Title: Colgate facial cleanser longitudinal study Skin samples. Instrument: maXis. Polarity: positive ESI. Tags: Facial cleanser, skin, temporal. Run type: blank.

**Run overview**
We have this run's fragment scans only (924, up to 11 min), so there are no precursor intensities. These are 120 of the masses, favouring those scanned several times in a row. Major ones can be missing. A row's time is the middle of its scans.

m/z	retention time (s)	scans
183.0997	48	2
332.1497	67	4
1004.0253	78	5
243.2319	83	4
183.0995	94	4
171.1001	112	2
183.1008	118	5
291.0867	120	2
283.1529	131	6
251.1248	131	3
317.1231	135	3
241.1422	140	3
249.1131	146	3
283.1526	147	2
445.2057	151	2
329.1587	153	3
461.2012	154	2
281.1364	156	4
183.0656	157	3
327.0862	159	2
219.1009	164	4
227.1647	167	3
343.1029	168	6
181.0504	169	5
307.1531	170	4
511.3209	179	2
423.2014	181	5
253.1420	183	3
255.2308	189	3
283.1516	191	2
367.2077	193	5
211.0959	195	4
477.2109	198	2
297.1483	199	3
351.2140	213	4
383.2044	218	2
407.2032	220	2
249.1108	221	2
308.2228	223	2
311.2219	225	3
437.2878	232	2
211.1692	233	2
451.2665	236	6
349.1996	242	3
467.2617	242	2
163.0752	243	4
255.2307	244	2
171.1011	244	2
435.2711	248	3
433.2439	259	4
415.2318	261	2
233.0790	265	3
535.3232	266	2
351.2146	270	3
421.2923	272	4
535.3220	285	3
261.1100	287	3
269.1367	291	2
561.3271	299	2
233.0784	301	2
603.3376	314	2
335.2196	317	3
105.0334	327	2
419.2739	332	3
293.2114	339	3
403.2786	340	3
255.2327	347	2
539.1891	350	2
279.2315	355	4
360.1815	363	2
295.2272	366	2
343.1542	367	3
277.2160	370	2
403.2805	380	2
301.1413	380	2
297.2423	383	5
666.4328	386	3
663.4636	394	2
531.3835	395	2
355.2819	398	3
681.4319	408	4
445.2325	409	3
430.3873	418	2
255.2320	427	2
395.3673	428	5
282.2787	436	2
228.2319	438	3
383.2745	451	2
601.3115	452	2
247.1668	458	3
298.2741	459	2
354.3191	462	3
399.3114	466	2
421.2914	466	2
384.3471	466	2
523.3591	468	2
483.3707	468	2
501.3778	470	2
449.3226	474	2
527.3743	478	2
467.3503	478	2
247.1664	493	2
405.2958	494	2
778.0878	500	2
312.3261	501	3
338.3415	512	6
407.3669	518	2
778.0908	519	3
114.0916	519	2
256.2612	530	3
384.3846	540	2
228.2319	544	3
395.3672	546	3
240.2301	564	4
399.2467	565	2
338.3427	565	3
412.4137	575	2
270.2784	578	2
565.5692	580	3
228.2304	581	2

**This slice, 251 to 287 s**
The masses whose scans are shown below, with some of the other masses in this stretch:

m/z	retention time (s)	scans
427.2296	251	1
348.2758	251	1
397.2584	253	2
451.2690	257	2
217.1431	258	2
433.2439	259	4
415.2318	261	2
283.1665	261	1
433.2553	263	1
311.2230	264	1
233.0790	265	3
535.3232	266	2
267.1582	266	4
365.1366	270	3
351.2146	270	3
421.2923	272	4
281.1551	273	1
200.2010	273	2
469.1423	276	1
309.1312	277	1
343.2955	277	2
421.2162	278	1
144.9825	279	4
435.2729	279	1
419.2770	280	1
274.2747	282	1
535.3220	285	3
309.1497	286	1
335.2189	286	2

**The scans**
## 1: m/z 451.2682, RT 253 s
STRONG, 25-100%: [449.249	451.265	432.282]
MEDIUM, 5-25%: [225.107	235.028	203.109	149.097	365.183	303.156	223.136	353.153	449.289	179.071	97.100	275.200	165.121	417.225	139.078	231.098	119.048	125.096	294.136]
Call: Low-mass fragments fit 149.097 C10H13O+, 97.100 C7H13+.

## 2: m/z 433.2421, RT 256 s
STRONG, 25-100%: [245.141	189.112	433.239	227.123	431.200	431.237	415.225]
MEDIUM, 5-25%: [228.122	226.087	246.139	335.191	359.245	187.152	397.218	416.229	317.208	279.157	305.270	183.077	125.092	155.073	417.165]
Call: Composition C21H37O9+; not identified further. This scan alone may not settle the call. Much of the strong signal is not assigned to this ion.

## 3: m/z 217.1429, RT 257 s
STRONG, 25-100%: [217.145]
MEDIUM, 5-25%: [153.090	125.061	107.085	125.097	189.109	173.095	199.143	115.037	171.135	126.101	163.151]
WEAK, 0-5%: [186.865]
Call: Ranked ion formulas (unconfirmed): C11H21O4+ 0.12.

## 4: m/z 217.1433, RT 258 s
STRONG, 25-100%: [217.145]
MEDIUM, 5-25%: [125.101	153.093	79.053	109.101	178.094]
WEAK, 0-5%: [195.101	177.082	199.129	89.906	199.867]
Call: Tentative composition C11H21O4+. This scan alone may not settle the call.

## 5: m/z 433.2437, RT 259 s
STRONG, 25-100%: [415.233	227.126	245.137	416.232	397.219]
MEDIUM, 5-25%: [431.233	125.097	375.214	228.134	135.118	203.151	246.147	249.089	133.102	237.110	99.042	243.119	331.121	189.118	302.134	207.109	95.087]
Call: Tentative composition C21H37O9+.
Assigned peaks: 125.097 = C8H13O+; 133.102 = C10H13+; 227.126 = C12H19O4+; 237.110 = C13H17O4+; 245.137 = C12H21O5+ (C9H16O4 lost); 397.219 = C21H33O7+ (2 H2O lost); 415.233 = C21H35O8+ (H2O lost)

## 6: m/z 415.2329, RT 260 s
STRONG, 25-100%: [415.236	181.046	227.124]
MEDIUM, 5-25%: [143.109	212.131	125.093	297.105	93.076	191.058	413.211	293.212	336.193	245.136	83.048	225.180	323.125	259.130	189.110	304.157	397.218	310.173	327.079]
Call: Composition C21H35O8+; not identified further. This ion alone may not settle the call. Much of the strong signal is not assigned to this ion.

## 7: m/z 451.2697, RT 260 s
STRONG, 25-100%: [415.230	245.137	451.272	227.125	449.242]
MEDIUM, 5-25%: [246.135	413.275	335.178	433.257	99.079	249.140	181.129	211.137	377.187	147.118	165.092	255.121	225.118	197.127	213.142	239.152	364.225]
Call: Mass differences fit H2O to 433.257. Low-mass fragments fit 147.118 C11H15+.

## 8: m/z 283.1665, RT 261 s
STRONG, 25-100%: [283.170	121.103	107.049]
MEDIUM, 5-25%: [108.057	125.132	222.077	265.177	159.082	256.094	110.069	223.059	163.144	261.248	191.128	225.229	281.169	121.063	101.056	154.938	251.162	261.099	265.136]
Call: Low-mass fragments fit 125.132 C9H17+.

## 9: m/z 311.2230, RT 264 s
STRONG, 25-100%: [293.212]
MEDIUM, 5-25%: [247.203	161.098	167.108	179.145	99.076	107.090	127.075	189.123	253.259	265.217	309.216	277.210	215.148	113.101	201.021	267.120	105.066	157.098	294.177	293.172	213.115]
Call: Tentative composition C18H31O4+. The call may need more than this one scan. Much of the strong signal is not assigned to this ion.

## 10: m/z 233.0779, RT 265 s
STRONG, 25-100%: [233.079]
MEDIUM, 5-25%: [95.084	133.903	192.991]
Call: Tentative composition C11H14NaO4+.

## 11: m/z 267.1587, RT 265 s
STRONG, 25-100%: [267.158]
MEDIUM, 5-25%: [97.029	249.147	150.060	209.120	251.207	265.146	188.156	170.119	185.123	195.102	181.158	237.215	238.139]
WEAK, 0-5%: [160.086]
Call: Composition C15H23O4+; not identified further.

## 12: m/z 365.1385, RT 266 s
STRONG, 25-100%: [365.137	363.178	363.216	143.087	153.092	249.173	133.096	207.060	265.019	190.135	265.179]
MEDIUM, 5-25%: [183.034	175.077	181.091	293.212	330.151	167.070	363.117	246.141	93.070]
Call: Low-mass fragments fit 133.096 C5H13N2O2+, 93.070 C7H9+.

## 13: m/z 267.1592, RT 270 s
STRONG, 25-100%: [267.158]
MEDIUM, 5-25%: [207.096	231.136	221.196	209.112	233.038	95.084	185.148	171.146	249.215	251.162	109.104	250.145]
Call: Tentative composition C15H23O4+. This scan alone may not settle the call.

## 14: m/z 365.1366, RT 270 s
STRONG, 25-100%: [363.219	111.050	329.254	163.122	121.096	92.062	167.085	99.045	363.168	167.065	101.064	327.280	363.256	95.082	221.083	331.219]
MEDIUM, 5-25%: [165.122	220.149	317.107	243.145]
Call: Low-mass fragments fit 165.122 C6H17N2O3+, 121.096 C4H13N2O2+.

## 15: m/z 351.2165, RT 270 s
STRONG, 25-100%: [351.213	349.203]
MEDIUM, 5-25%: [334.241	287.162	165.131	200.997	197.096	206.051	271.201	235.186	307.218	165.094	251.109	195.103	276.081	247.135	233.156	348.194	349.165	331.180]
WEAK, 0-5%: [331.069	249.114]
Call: Tentative composition C18H32NaO5+. The call may need more than this one scan.

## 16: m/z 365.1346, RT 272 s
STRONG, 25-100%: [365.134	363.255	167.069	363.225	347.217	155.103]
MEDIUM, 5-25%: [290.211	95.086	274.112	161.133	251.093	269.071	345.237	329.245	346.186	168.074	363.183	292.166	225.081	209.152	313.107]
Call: Low-mass fragments fit 161.133 C12H17+, 95.086 C7H11+.

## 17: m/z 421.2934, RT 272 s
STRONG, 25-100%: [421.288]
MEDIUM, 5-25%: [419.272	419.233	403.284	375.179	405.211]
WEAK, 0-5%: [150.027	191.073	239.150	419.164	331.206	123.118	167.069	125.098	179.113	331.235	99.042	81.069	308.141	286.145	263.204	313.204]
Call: Mass differences fit H2O to 403.284. Low-mass fragments fit 123.118 C9H15+.

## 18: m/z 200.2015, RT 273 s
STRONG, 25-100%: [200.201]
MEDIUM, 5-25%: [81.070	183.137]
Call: Composition C12H26NO+; not identified further. This scan alone may not settle the call.
Assigned peaks: 81.070 = C6H9+; 200.201 = C12H26NO+ precursor

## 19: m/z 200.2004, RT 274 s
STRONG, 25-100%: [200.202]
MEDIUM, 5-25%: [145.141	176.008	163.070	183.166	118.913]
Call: Composition C12H26NO+; not identified further.

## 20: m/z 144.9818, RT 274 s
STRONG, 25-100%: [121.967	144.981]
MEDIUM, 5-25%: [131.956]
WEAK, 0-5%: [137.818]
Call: Tentative composition C2H7ClO3P+. Much of the strong signal is not assigned to this ion.

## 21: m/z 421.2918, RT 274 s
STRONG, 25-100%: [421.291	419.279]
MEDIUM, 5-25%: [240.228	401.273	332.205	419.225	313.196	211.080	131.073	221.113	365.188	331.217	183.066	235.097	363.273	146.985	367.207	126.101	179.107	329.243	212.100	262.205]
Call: Not annotated.

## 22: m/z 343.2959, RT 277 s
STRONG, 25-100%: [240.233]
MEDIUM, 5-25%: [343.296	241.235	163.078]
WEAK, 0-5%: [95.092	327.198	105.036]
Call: Composition C19H39N2O3+; not identified further. This scan alone may not settle the call.
Assigned peaks: 240.233 = C15H30NO+ (C4H9NO2 lost); 343.296 = C19H39N2O3+ precursor

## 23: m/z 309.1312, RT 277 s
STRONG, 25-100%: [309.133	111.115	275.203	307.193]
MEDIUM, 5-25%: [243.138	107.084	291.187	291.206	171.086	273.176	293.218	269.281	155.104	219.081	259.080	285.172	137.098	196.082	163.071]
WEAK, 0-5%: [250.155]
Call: Low-mass fragments fit 171.086 C6H11N4O2+, 111.115 C8H15+.

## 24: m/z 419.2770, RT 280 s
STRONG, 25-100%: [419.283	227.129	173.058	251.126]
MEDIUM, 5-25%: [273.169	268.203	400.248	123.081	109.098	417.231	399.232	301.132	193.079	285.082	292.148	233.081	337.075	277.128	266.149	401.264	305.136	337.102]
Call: Ranked ion formulas (unconfirmed): C25H39O5+ 0.80. If right, neutral C25H38O5, [M+H]+. Assuming C25H39O5+: peaks explained: 305.136 C17H21O5+, 273.169 C14H25O5+, 251.126 C14H19O4+, 233.081 C13H13O4+, 227.129 C12H19O4+, 173.058 C11H9O2+, 123.081 C8H11O+.

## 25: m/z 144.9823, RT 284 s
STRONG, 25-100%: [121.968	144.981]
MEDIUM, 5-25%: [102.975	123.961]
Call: Tentative composition C5H2N2NaS+. This scan alone may not settle the call. Much of the strong signal is not assigned to this ion.

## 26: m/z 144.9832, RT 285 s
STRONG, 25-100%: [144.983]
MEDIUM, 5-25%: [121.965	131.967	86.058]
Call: Tentative composition C5H2N2NaS+.

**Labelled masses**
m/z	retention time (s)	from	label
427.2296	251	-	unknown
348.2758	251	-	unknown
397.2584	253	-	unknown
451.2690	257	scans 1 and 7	unknown
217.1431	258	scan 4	tentatively C11H21O4+
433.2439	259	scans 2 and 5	probably C21H37O9+ (the spectrum may be mixed)
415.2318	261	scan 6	probably C21H35O8+ (the spectrum may be mixed)
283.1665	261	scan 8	unknown
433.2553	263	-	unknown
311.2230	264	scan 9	tentatively C18H31O4+ (the spectrum may be mixed)
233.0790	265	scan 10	tentatively C11H14NaO4+
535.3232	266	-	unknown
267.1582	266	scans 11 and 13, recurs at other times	probably C15H23O4+ (perhaps background, or a peak's tail)
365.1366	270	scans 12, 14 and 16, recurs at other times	unknown (perhaps background, or a peak's tail)
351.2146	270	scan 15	tentatively C18H32NaO5+
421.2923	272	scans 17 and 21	unknown
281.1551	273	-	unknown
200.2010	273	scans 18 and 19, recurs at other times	probably C12H26NO+ (perhaps background, or a peak's tail)
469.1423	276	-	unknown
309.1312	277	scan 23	unknown
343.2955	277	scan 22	probably C19H39N2O3+
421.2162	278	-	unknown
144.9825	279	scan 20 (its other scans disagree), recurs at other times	tentatively C2H7ClO3P+ (the spectrum may be mixed) (perhaps background, or a peak's tail)
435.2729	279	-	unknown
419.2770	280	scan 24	unknown
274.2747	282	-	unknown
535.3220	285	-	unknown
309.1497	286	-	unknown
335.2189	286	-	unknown